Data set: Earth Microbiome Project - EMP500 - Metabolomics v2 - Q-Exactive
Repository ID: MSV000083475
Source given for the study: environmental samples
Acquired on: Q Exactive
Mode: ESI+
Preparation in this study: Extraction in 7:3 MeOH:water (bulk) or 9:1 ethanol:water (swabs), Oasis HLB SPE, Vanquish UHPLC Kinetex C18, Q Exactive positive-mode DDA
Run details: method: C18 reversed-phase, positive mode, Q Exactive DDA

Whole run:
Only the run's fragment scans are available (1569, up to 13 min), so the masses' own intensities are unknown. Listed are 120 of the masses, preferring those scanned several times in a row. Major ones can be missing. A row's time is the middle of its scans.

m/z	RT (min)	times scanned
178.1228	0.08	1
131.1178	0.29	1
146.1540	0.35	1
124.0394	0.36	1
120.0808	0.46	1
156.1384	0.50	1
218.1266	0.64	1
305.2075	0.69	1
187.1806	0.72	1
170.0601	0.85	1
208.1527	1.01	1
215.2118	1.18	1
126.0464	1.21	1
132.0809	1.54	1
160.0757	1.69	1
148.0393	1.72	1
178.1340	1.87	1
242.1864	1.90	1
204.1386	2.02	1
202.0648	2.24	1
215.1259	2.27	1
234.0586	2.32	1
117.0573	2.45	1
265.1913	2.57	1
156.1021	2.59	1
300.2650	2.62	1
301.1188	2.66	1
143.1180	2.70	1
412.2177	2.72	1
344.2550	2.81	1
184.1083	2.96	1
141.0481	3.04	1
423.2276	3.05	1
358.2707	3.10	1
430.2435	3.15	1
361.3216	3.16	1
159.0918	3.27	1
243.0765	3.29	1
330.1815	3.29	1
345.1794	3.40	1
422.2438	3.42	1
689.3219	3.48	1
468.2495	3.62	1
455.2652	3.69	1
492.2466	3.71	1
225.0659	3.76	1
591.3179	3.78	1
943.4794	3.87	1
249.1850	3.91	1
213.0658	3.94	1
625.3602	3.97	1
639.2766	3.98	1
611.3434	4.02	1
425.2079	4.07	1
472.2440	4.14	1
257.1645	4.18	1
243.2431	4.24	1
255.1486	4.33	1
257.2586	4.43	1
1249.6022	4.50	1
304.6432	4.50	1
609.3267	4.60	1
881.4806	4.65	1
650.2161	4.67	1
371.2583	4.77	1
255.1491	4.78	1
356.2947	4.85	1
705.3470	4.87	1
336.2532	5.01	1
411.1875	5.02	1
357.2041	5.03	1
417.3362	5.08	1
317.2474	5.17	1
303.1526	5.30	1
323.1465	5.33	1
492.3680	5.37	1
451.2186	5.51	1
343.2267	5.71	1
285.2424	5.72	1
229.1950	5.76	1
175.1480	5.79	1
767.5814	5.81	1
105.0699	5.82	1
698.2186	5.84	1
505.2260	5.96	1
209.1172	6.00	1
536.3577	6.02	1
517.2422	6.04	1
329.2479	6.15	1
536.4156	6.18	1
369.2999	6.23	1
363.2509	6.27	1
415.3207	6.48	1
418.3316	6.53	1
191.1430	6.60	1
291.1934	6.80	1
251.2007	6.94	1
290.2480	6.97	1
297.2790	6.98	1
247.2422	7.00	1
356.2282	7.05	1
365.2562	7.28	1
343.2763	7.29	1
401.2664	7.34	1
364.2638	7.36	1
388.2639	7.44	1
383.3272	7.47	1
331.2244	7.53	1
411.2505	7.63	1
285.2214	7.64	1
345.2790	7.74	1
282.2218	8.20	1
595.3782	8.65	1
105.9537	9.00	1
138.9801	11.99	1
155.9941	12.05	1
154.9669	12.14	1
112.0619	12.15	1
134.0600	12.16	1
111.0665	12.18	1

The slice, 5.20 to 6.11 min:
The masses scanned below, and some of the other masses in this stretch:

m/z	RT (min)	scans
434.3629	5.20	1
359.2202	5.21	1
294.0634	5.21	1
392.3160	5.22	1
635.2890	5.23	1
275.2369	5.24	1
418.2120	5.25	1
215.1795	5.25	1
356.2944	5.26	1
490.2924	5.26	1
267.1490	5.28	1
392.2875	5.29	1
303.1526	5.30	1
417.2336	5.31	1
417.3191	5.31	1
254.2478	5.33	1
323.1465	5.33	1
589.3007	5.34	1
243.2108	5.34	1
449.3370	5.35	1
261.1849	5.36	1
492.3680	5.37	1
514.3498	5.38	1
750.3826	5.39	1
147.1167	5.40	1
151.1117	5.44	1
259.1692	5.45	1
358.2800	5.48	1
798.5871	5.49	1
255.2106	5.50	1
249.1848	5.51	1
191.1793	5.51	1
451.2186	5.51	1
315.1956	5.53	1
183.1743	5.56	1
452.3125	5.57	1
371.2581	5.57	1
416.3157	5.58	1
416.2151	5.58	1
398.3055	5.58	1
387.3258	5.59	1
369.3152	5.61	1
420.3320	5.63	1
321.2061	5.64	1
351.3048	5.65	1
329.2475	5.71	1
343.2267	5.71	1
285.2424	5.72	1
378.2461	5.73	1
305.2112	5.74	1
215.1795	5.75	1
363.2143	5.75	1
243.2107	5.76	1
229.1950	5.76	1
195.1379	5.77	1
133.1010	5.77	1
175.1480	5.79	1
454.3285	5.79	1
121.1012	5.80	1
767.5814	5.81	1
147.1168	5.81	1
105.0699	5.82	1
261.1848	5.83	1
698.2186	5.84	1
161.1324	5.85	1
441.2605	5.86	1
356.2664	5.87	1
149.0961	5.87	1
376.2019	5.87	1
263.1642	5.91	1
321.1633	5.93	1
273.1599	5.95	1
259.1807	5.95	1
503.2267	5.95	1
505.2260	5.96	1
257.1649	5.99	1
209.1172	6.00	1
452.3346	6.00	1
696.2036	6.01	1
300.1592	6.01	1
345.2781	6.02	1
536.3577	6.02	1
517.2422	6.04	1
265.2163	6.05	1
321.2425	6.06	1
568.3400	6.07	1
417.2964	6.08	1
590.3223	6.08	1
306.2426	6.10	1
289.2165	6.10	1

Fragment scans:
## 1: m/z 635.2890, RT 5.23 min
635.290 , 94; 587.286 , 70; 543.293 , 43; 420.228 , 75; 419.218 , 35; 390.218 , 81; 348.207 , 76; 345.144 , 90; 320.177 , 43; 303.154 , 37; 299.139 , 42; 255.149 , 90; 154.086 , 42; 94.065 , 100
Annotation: Precursor loses CH4S to 587.286. Fragments with one fitting formula: 154.086 C8H12NO2+, 94.065 C6H8N+. No confident formula. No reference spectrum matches.

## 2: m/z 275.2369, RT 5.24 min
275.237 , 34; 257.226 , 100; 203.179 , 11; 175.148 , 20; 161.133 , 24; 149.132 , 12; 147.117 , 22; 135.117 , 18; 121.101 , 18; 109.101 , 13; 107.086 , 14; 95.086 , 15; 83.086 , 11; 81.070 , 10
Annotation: The ion is C19H31O+.
Annotated peaks:
  81.070 = C6H9+ (loss of C13H22O)
  83.086 = C6H11+ (loss of C13H20O)
  95.086 = C7H11+ (loss of C12H20O)
  107.086 = C8H11+ (loss of C11H20O)
  109.101 = C8H13+ (loss of C11H18O)
  121.101 = C9H13+ (loss of C10H18O)
  135.117 = C10H15+ (loss of C9H16O)
  147.117 = C11H15+ (loss of C8H16O)
  149.132 = C11H17+ (loss of C8H14O)
  161.133 = C12H17+ (loss of C7H14O)
  175.148 = C13H19+ (loss of C6H12O)
  203.179 = C15H23+ (loss of C4H8O)
  257.226 = C19H29+ (loss of H2O)
  275.237 = C19H31O+ (precursor)

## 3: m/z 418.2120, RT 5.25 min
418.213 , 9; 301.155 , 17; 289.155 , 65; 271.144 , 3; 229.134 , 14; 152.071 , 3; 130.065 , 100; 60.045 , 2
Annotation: Ion C25H28N3O3+, likely [M+H]+ of C25H27N3O3; structure open.
Annotated peaks:
  130.065 = C9H8N+
  229.134 = C14H17N2O+ (loss of C11H11NO2)
  289.155 = C16H21N2O3+ (loss of C9H7N)
  301.155 = C17H21N2O3+ (loss of C8H7N)
  418.213 = C25H28N3O3+ (precursor)

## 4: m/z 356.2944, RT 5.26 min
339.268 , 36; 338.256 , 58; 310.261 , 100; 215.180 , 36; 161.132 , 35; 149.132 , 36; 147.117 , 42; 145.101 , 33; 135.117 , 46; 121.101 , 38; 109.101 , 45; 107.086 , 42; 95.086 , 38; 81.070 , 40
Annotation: Ion formula probably C24H38NO+.
Annotated peaks:
  81.070 = C6H9+
  95.086 = C7H11+
  107.086 = C8H11+
  109.101 = C8H13+
  121.101 = C9H13+
  135.117 = C10H15+
  145.101 = C11H13+
  147.117 = C11H15+
  149.132 = C11H17+
  161.132 = C12H17+ (loss of C12H21NO)
  215.180 = C16H23+ (loss of C8H15NO)
  339.268 = C24H35O+ (loss of NH3)
Chance of each structure:
  CC(CCC(N)=O)C1CCC2C3CCC4CC(O)CCC4(C)C3CC(O)C12C as [M+H-2H2O]+ 0.39
  CC(CCC(N)=O)C1CCC2C3CC=C4CC(O)CCC4(C)C3CCC12C as [M+H-H2O]+ 0.03
  something else 0.58

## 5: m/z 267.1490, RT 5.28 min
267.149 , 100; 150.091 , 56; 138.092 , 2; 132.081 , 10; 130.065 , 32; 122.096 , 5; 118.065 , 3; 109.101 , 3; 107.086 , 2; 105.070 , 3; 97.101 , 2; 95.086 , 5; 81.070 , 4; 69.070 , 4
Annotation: The ion is C17H19N2O+.
Annotated peaks:
  69.070 = C5H9+ (loss of C12H10N2O)
  81.070 = C6H9+ (loss of C11H10N2O)
  95.086 = C7H11+ (loss of C10H8N2O)
  105.070 = C8H9+ (loss of C9H10N2O)
  109.101 = C8H13+ (loss of C9H6N2O)
  118.065 = C8H8N+ (loss of C9H11NO)
  122.096 = C8H12N+ (loss of C9H7NO)
  130.065 = C9H8N+ (loss of C8H11NO)
  132.081 = C9H10N+ (loss of C8H9NO)
  138.092 = C8H12NO+ (loss of C9H7N)
  150.091 = C9H12NO+ (loss of C8H7N)
  267.149 = C17H19N2O+ (precursor)

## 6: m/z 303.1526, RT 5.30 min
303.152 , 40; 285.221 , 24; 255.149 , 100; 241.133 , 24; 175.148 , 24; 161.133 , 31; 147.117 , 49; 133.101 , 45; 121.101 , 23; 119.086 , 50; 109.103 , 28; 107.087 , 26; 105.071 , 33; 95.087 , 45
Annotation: Precursor loses CH4S to 255.149. Fragments with one fitting formula: 161.133 C12H17+, 147.117 C11H15+, 133.101 C10H13+, 121.101 C9H13+, 119.086 C9H11+. Candidate ion formulas, none certain: C17H23N2OS+ 0.17. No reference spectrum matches.

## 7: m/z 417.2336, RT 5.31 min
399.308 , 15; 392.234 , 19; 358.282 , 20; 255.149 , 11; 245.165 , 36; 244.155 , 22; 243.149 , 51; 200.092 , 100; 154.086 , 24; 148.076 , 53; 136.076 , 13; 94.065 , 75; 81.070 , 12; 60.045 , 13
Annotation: Fragments with one fitting formula: 154.086 C8H12NO2+, 136.076 C8H10NO+, 94.065 C6H8N+, 81.070 C6H9+, 60.045 C2H6NO+. No confident formula. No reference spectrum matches.

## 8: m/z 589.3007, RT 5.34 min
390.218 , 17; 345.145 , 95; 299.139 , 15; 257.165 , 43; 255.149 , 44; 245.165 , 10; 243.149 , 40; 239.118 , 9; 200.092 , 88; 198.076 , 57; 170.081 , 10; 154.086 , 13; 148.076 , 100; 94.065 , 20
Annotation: [M+H]+ of C33H40N4O6; a weak lead is C=CC1=C(C)C(=O)NC1Cc1[nH]c(Cc2[nH]c3c(c2C)C(=O)CC3=C2NC(C(=O)O)C(C)C2CCC(=O)O)c(CC)c1C or something close to it. Likely class: Tetrapyrroles and derivatives.
Annotated peaks:
  94.065 = C6H8N+
  148.076 = C9H10NO+
  154.086 = C8H12NO2+
  170.081 = C8H12NO3+
  198.076 = C9H12NO4+
  200.092 = C9H14NO4+
  239.118 = C15H15N2O+
  243.149 = C15H19N2O+
  245.165 = C15H21N2O+
  255.149 = C16H19N2O+
  257.165 = C16H21N2O+
  299.139 = C17H19N2O3+
  345.145 = C18H21N2O5+
  390.218 = C24H28N3O2+ (loss of C9H13NO4)
Chance of each structure for C33H40N4O6 [M+H]+:
  C=CC1=C(C)C(=O)NC1Cc1[nH]c(Cc2[nH]c3c(c2C)C(=O)CC3=C2NC(C(=O)O)C(C)C2CCC(=O)O)c(CC)c1C 0.22
  C=CC1=C(C)C(=O)NC1Cc1[nH]c(Cc2[nH]c3c(c2C)C(=O)CC3=C2NC(CC(=O)O)C(C)C2CC(=O)O)c(CC)c1C 0.04
  something else 0.74

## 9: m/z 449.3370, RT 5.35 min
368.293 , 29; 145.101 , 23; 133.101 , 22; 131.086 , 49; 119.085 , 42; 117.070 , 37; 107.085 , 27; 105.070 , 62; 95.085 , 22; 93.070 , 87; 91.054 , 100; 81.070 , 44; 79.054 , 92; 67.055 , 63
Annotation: Ion formula probably C26H45N2O4+. Another ion of the same compound would help confirm this.
Annotated peaks:
  67.055 = C5H7+
  79.054 = C6H7+
  81.070 = C6H9+
  91.054 = C7H7+
  93.070 = C7H9+
  95.085 = C7H11+
  105.070 = C8H9+
  107.085 = C8H11+
  117.070 = C9H9+
  119.085 = C9H11+
  131.086 = C10H11+
  133.101 = C10H13+
  145.101 = C11H13+

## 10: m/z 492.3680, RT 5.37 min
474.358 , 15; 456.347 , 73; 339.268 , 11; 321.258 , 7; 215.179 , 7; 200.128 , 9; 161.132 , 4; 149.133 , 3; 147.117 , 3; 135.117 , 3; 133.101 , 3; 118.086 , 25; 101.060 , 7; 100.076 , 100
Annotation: [M+H]+ of C29H49NO5; probably Val-DCA, CC(C)C(NC(=O)CCC(C)C1CCC2C3CCC4CC(O)CCC4(C)C3CC(O)C12C)C(=O)O or a near isomer.
Annotated peaks:
  100.076 = C5H10NO+
  101.060 = C5H9O2+
  118.086 = C5H12NO2+
  161.132 = C12H17+
  200.128 = C10H18NO3+
  215.179 = C16H23+
  456.347 = C29H46NO3+ (loss of 2 H2O)
  474.358 = C29H48NO4+ (loss of H2O)

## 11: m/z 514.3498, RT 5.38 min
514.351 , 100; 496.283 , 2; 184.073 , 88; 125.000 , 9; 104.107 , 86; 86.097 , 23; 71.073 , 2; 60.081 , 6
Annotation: Comes out with scan 10, and the two masses fit one molecule, C29H49NO5, as [M+H]+ there and [M+Na]+ here. Going by this scan only: The ion is C24H53NO8P+. Another ion of the same compound would help confirm this.
Annotated peaks:
  60.081 = C3H10N+
  86.097 = C5H12N+
  104.107 = C5H14NO+
  125.000 = C2H6O4P+
  184.073 = C5H15NO4P+
  514.351 = C24H53NO8P+ (precursor)

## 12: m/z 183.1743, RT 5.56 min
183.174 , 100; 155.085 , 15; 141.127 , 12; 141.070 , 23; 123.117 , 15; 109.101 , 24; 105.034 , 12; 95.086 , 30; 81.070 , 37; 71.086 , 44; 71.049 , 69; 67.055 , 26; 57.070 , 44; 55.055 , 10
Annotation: The ion is C12H23O+.
Annotated peaks:
  55.055 = C4H7+ (loss of C8H16O)
  57.070 = C4H9+ (loss of C8H14O)
  67.055 = C5H7+ (loss of C7H16O)
  71.049 = C4H7O+ (loss of C8H16)
  71.086 = C5H11+ (loss of C7H12O)
  81.070 = C6H9+ (loss of C6H14O)
  95.086 = C7H11+ (loss of C5H12O)
  109.101 = C8H13+ (loss of C4H10O)
  123.117 = C9H15+ (loss of C3H8O)
  141.127 = C9H17O+ (loss of C3H6)
  183.174 = C12H23O+ (precursor)

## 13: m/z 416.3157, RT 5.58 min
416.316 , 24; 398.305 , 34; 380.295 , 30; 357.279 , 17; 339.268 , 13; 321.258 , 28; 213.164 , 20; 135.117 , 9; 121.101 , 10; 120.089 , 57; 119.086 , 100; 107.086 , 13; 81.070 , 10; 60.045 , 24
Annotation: The ion is C26H42NO3+.
Annotated peaks:
  60.045 = C2H6NO+
  81.070 = C6H9+
  107.086 = C8H11+
  119.086 = C9H11+
  121.101 = C9H13+
  135.117 = C10H15+
  213.164 = C16H21+
  321.258 = C24H33+
  339.268 = C24H35O+ (loss of C2H7NO2)
  357.279 = C24H37O2+ (loss of C2H5NO)
  380.295 = C26H38NO+ (loss of 2 H2O)
  398.305 = C26H40NO2+ (loss of H2O)
  416.316 = C26H42NO3+ (precursor)

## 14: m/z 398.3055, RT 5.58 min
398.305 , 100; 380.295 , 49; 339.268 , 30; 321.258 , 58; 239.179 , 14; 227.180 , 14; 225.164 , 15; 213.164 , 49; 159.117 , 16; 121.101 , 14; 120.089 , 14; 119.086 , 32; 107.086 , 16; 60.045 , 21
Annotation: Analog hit: Ala-DCA | CC(NC(=O)CCC(C)C1CCC2C3CCC4CC(O)CCC4(C)C3CC(O)C12C)C(=O)O | [M+H-2H2O]+ | delta -30.0106 | -CH2O. Ion formula C26H40NO2+. The scaffold is a hypothesis.
Annotated peaks:
  60.045 = C2H6NO+
  107.086 = C8H11+
  119.086 = C9H11+
  121.101 = C9H13+
  159.117 = C12H15+
  213.164 = C16H21+ (loss of C10H19NO2)
  225.164 = C17H21+ (loss of C9H19NO2)
  227.180 = C17H23+ (loss of C9H17NO2)
  239.179 = C18H23+ (loss of C8H17NO2)
  321.258 = C24H33+ (loss of C2H7NO2)
  339.268 = C24H35O+ (loss of C2H5NO)
  398.305 = C26H40NO2+ (precursor)

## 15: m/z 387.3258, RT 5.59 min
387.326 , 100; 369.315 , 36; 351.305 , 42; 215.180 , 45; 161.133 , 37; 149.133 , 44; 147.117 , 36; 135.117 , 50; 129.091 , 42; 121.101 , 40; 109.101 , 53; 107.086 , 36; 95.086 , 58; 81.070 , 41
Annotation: Level 3: related to the [M+H-H2O]+ ion of 24(S)-hydroxycholesterol, CC(C)C(O)CCC(C)C1CCC2C3CC=C4CC(O)CCC4(C)C3CCC12C, with +O -CH2 (+1.9793 Da). That gives C26H43O2+. The scaffold is a hypothesis.
Annotated peaks:
  81.070 = C6H9+
  95.086 = C7H11+
  107.086 = C8H11+
  109.101 = C8H13+
  121.101 = C9H13+
  129.091 = C7H13O2+
  135.117 = C10H15+
  147.117 = C11H15+
  149.133 = C11H17+
  161.133 = C12H17+
  215.180 = C16H23+ (loss of C10H20O2)
  369.315 = C26H41O+ (loss of H2O)
  387.326 = C26H43O2+ (precursor)

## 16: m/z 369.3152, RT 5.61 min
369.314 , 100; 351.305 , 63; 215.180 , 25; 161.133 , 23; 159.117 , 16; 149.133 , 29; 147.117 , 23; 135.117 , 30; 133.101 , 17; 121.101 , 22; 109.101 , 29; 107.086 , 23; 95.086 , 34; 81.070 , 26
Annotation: Level 3: related to the [M+H-H2O]+ ion of 22R-hydroxycholesterol (LMST01010086), CC(C)CCC(O)C(C)C1CCC2C3CC=C4CC(O)CCC4(C)C3CCC12C, with -CH4 (-16.0313 Da). Ion formula C26H41O+. The formula is firmer than the structure.
Annotated peaks:
  81.070 = C6H9+
  95.086 = C7H11+
  107.086 = C8H11+
  109.101 = C8H13+
  121.101 = C9H13+
  133.101 = C10H13+
  135.117 = C10H15+
  147.117 = C11H15+
  149.133 = C11H17+
  159.117 = C12H15+
  161.133 = C12H17+
  215.180 = C16H23+ (loss of C10H18O)
  351.305 = C26H39+ (loss of H2O)
  369.314 = C26H41O+ (precursor)

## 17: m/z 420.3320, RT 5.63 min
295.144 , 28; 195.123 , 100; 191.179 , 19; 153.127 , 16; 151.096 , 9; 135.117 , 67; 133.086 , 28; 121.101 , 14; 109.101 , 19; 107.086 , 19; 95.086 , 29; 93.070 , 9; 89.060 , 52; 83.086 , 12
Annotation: Ion C22H46NO6+, likely [M+NH4]+ of C22H42O6; structure open.
Annotated peaks:
  83.086 = C6H11+
  93.070 = C7H9+
  95.086 = C7H11+
  107.086 = C8H11+
  109.101 = C8H13+
  121.101 = C9H13+
  135.117 = C10H15+
  151.096 = C6H15O4+
  153.127 = C10H17O+
  191.179 = C14H23+
  195.123 = C8H19O5+

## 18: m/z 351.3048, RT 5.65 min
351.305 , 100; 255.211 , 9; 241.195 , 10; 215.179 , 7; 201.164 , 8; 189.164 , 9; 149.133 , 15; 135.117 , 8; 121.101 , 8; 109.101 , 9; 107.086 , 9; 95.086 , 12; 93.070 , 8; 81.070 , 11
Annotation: Ion formula probably C26H39+.
Annotated peaks:
  81.070 = C6H9+
  93.070 = C7H9+
  95.086 = C7H11+
  107.086 = C8H11+
  109.101 = C8H13+
  121.101 = C9H13+
  135.117 = C10H15+
  149.133 = C11H17+
  189.164 = C14H21+ (loss of C12H18)
  201.164 = C15H21+ (loss of C11H18)
  215.179 = C16H23+ (loss of C10H16)
  241.195 = C18H25+ (loss of C8H14)
  255.211 = C19H27+ (loss of C7H12)
  351.305 = C26H39+ (precursor)

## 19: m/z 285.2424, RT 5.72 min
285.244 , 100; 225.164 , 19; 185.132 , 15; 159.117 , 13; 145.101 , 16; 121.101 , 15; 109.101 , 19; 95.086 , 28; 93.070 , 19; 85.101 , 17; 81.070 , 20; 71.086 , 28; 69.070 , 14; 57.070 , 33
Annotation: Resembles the [M+H-H2O]+ spectrum of MG 12:0 (m/z 257.2111); the precursor differs by +C2H4. Ion formula C17H33O3+. The link is tentative.
Annotated peaks:
  57.070 = C4H9+
  69.070 = C5H9+
  71.086 = C5H11+
  81.070 = C6H9+
  85.101 = C6H13+
  93.070 = C7H9+
  95.086 = C7H11+ (loss of C10H22O3)
  109.101 = C8H13+ (loss of C9H20O3)
  121.101 = C9H13+
  145.101 = C11H13+
  285.244 = C17H33O3+ (precursor)

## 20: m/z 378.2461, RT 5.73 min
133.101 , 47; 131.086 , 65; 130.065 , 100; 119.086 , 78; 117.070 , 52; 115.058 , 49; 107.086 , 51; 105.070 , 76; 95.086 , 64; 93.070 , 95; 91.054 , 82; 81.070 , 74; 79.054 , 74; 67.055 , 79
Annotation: Ion formula probably C22H36NO2S+.
Annotated peaks:
  67.055 = C5H7+
  79.054 = C6H7+
  81.070 = C6H9+
  91.054 = C7H7+
  93.070 = C7H9+
  95.086 = C7H11+
  105.070 = C8H9+
  107.086 = C8H11+
  115.058 = C6H11S+
  117.070 = C9H9+
  119.086 = C9H11+
  130.065 = C9H8N+
  131.086 = C10H11+
  133.101 = C10H13+

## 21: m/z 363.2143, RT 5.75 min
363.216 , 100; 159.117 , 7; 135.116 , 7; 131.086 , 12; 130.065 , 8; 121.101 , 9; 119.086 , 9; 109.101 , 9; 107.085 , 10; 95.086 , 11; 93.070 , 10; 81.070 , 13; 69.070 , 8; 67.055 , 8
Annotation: Ion formula probably C19H32NaO5+.
Annotated peaks:
  67.055 = C5H7+
  69.070 = C5H9+
  81.070 = C6H9+
  93.070 = C7H9+
  95.086 = C7H11+
  107.085 = C8H11+
  109.101 = C8H13+
  119.086 = C9H11+
  121.101 = C9H13+
  131.086 = C10H11+
  135.116 = C10H15+
  159.117 = C12H15+
  363.216 = C19H32NaO5+ (precursor)

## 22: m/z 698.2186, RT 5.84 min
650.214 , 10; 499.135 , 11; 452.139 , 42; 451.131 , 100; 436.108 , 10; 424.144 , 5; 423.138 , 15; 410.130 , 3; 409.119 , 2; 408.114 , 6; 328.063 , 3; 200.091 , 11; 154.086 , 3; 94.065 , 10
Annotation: Precursor loses CH4S to 650.214. Fragments with one fitting formula: 94.065 C6H8N+. No confident formula. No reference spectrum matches.

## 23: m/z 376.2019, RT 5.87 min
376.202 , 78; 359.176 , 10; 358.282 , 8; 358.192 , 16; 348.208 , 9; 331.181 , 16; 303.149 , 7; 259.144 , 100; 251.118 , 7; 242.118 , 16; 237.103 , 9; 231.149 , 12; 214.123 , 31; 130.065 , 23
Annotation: Ion C23H26N3O2+, likely [M+H]+ of C23H25N3O2; structure open.
Annotated peaks:
  130.065 = C9H8N+
  214.123 = C14H16NO+ (loss of C9H10N2O)
  231.149 = C14H19N2O+ (loss of C9H7NO)
  237.103 = C15H13N2O+ (loss of C8H13NO)
  242.118 = C15H16NO2+ (loss of C8H10N2)
  251.118 = C16H15N2O+ (loss of C7H11NO)
  259.144 = C15H19N2O2+ (loss of C8H7N)
  303.149 = C20H19N2O+ (loss of C3H7NO)
  331.181 = C22H23N2O+ (loss of CH3NO)
  348.208 = C22H26N3O+ (loss of CO)
  358.192 = C23H24N3O+ (loss of H2O)
  359.176 = C23H23N2O2+ (loss of NH3)
  376.202 = C23H26N3O2+ (precursor)

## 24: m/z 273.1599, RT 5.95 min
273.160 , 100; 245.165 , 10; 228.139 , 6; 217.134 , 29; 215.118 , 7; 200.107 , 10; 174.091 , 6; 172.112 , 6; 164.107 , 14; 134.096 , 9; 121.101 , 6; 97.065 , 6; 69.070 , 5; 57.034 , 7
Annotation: Ion formula probably C16H21N2O2+.
Annotated peaks:
  57.034 = C3H5O+
  69.070 = C5H9+
  97.065 = C6H9O+ (loss of C10H12N2O)
  121.101 = C9H13+ (loss of C7H8N2O2)
  134.096 = C9H12N+ (loss of C7H9NO2)
  164.107 = C10H14NO+ (loss of C6H7NO)
  172.112 = C12H14N+ (loss of C4H7NO2)
  174.091 = C11H12NO+ (loss of C5H9NO)
  200.107 = C13H14NO+ (loss of C3H7NO)
  215.118 = C13H15N2O+ (loss of C3H6O)
  217.134 = C13H17N2O+ (loss of C3H4O)
  228.139 = C15H18NO+ (loss of CH3NO)
  245.165 = C15H21N2O+ (loss of CO)
  273.160 = C16H21N2O2+ (precursor)

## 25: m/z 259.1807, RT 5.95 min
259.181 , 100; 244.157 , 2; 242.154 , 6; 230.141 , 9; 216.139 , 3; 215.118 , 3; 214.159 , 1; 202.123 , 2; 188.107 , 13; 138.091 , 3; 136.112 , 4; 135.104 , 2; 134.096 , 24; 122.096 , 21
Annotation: The ion is C16H23N2O+.
Annotated peaks:
  122.096 = C8H12N+ (loss of C8H11NO)
  134.096 = C9H12N+ (loss of C7H11NO)
  136.112 = C9H14N+ (loss of C7H9NO)
  138.091 = C8H12NO+ (loss of C8H11N)
  188.107 = C12H14NO+ (loss of C4H9N)
  202.123 = C13H16NO+ (loss of C3H7N)
  214.159 = C15H20N+ (loss of CH3NO)
  215.118 = C13H15N2O+ (loss of C3H8)
  216.139 = C14H18NO+ (loss of C2H5N)
  230.141 = C14H18N2O+•
  242.154 = C16H20NO+ (loss of NH3)
  259.181 = C16H23N2O+ (precursor)
Chance of each structure for C16H22N2O [M+H]+:
  CCC1=C(C)C(=O)NC1=Cc1[nH]c(C)c(CC)c1C 0.11
  something else 0.89

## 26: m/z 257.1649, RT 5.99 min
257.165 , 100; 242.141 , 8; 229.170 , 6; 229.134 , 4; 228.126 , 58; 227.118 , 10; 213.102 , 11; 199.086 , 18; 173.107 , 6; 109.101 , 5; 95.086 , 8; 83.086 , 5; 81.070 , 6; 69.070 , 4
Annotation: Ion C16H21N2O+, likely [M+H]+ of C16H20N2O; structure open.
Annotated peaks:
  69.070 = C5H9+ (loss of C11H12N2O)
  81.070 = C6H9+ (loss of C10H12N2O)
  83.086 = C6H11+ (loss of C10H10N2O)
  95.086 = C7H11+ (loss of C9H10N2O)
  109.101 = C8H13+ (loss of C8H8N2O)
  173.107 = C11H13N2+ (loss of C5H8O)
  199.086 = C12H11N2O+ (loss of C4H10)
  213.102 = C13H13N2O+ (loss of C3H8)
  227.118 = C14H15N2O+ (loss of C2H6)
  228.126 = C14H16N2O+•
  229.134 = C14H17N2O+ (loss of C2H4)
  229.170 = C15H21N2+ (loss of CO)
  242.141 = C15H18N2O+•
  257.165 = C16H21N2O+ (precursor)

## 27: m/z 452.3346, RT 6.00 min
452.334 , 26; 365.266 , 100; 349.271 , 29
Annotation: Candidate ion formulas, none certain: C24H47NNaO5+ 0.13. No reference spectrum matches.

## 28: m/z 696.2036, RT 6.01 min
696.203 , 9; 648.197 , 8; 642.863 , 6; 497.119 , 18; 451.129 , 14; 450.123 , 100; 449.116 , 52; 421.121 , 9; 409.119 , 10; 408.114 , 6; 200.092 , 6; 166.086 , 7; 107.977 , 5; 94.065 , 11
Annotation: Fragments with one fitting formula: 94.065 C6H8N+. Candidate ion formulas, none certain: C33H34N3O14+ 0.24. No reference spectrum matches.

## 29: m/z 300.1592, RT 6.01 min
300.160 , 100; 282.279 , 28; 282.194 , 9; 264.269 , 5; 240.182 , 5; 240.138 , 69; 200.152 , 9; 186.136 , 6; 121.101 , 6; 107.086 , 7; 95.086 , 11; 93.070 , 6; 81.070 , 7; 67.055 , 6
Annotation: Ion formula probably C18H22NO3+.
Annotated peaks:
  67.055 = C5H7+
  81.070 = C6H9+
  93.070 = C7H9+
  95.086 = C7H11+
  107.086 = C8H11+ (loss of C10H11NO3)
  121.101 = C9H13+ (loss of C9H9NO3)
  240.138 = C16H18NO+ (loss of C2H4O2)
  300.160 = C18H22NO3+ (precursor)

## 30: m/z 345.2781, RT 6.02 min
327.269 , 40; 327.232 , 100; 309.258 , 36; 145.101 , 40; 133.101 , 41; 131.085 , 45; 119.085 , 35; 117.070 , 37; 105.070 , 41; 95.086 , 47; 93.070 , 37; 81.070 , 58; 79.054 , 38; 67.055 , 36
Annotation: Ion formula probably C23H37O2+.
Annotated peaks:
  67.055 = C5H7+
  79.054 = C6H7+
  81.070 = C6H9+
  93.070 = C7H9+
  95.086 = C7H11+
  105.070 = C8H9+
  117.070 = C9H9+
  119.085 = C9H11+
  131.085 = C10H11+
  133.101 = C10H13+
  145.101 = C11H13+
  309.258 = C23H33+ (loss of 2 H2O)
  327.269 = C23H35O+ (loss of H2O)

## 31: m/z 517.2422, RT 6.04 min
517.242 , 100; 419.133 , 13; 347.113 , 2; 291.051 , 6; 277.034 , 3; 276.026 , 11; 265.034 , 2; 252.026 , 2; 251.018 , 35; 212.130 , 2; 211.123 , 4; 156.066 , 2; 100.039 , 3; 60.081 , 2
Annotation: Fragments with one fitting formula: 156.066 C7H10NO3+, 100.039 C4H6NO2+, 60.081 C3H10N+. No confident formula. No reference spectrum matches.

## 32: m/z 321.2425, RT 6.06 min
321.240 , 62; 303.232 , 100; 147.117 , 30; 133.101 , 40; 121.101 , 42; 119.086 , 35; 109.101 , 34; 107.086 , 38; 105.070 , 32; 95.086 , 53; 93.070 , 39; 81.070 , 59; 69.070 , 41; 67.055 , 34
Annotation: Level 3: C20H32O3 | [M+H]+ | 6-Oxocativic acid or isomer | C(C(=O)O)C(C)CCC1C(C)=CC(=O)C2C(C)(C)CCCC12C Alternative with the same formula: CC1=C(CCC(C)CC(=O)O)C2(C)CCCC(C)(C)C2C(=O)C1.
Annotated peaks:
  81.070 = C6H9+
  93.070 = C7H9+
  95.086 = C7H11+
  105.070 = C8H9+
  107.086 = C8H11+
  109.101 = C8H13+
  119.086 = C9H11+
  121.101 = C9H13+
  133.101 = C10H13+ (loss of C10H20O3)
  147.117 = C11H15+ (loss of C9H18O3)
  303.232 = C20H31O2+ (loss of H2O)
  321.240 = C20H33O3+ (precursor)

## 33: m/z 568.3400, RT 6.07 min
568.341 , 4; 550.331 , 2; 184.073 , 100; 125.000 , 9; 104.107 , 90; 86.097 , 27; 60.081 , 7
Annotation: Level 3: LPC 22:6 | C30H50NO7P | [M+H]+.
Annotated peaks:
  60.081 = C3H10N+
  86.097 = C5H12N+
  104.107 = C5H14NO+
  125.000 = C2H6O4P+
  184.073 = C5H15NO4P+
  568.341 = C30H51NO7P+ (precursor)

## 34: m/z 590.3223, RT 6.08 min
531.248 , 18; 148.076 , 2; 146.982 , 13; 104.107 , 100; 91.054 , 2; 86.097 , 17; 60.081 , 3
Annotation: Appears at about the same time as scan 33, and the two masses fit one molecule, C30H50NO7P, as [M+H]+ there and [M+Na]+ here. A weak lead: LPC 22:6, C30H50NO7P, [M+Na]+.
Annotated peaks:
  86.097 = C5H12N+
  104.107 = C5H14NO+
  146.982 = C2H5NaO4P+
  531.248 = C27H41NaO7P+ (loss of C3H9N)

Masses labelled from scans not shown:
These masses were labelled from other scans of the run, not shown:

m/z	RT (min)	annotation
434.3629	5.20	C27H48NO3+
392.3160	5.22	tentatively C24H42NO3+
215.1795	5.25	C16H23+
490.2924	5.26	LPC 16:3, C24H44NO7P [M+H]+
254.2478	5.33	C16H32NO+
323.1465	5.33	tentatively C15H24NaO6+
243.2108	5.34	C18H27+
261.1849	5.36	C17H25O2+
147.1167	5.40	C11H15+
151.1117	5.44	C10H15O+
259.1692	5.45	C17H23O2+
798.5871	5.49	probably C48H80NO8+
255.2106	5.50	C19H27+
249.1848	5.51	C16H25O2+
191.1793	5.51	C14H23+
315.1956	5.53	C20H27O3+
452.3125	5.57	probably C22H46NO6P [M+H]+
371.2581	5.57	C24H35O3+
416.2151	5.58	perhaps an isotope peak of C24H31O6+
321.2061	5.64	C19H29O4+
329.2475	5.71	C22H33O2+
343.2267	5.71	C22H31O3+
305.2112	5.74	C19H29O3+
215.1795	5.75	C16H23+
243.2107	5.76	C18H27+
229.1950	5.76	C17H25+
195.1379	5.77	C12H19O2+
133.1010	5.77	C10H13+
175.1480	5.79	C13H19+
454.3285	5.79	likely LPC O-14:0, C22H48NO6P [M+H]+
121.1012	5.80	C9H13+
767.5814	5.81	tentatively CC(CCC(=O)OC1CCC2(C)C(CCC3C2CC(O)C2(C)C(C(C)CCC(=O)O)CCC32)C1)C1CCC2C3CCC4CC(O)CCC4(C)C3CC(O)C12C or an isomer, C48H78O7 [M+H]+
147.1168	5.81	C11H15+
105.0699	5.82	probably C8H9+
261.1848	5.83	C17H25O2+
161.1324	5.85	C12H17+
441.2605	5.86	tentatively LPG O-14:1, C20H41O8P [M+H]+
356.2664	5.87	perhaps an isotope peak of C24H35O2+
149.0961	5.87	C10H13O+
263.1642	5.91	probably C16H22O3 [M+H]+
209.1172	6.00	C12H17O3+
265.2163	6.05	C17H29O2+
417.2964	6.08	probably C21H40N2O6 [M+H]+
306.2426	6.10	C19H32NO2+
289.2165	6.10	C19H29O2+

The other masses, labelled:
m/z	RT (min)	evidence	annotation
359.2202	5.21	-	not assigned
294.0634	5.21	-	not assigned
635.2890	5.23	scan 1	not assigned
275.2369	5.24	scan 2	C19H31O+
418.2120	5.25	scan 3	probably C25H27N3O3 [M+H]+
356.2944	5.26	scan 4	tentatively C24H38NO+
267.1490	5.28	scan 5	C17H19N2O+
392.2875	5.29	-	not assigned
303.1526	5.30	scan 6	not assigned
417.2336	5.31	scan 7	not assigned
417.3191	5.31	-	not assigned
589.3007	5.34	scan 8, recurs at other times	tentatively C=CC1=C(C)C(=O)NC1Cc1[nH]c(Cc2[nH]c3c(c2C)C(=O)CC3=C2NC(C(=O)O)C(C)C2CCC(=O)O)c(CC)c1C or an isomer, C33H40N4O6 [M+H]+ (perhaps background, or a peak's tail)
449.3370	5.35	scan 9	tentatively C26H45N2O4+
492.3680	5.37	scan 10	likely Val-DCA or an isomer, C29H49NO5 [M+H]+
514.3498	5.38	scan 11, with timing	probably C24H53NO8P+, though it may just be [M+Na]+ of the molecule that gives 492.3680 (likely Val-DCA or an isomer)
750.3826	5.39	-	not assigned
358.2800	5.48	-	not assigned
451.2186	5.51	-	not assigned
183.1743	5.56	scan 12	C12H23O+
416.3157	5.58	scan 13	C26H42NO3+
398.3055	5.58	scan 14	C26H40NO2+
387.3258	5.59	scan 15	C26H43O2+
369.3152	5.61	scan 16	C26H41O+
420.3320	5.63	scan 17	probably C22H42O6 [M+NH4]+
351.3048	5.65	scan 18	tentatively C26H39+
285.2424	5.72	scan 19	C17H33O3+
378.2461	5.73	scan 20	tentatively C22H36NO2S+
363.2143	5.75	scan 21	tentatively C19H32NaO5+
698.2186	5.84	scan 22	not assigned
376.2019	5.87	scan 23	probably C23H25N3O2 [M+H]+
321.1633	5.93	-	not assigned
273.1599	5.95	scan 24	tentatively C16H21N2O2+
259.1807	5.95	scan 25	C16H23N2O+
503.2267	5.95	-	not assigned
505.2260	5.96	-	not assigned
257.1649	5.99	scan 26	probably C16H20N2O [M+H]+
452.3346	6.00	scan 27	not assigned
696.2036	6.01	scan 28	not assigned
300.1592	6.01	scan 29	tentatively C18H22NO3+
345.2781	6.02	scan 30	tentatively C23H37O2+
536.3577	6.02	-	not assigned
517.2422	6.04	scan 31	not assigned
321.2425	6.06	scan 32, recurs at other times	tentatively 6-Oxocativic acid or an isomer, C20H32O3 [M+H]+ (perhaps background, or a peak's tail)
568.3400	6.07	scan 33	LPC 22:6, C30H50NO7P [M+H]+
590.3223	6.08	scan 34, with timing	probably [M+Na]+ of the molecule that gives 568.3400 (LPC 22:6)

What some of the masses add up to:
- At 6.07 min, 2 masses probably come from one molecule, LPC 22:6 (C30H50NO7P): 568.3400 [M+H]+ and 590.3223 [M+Na]+.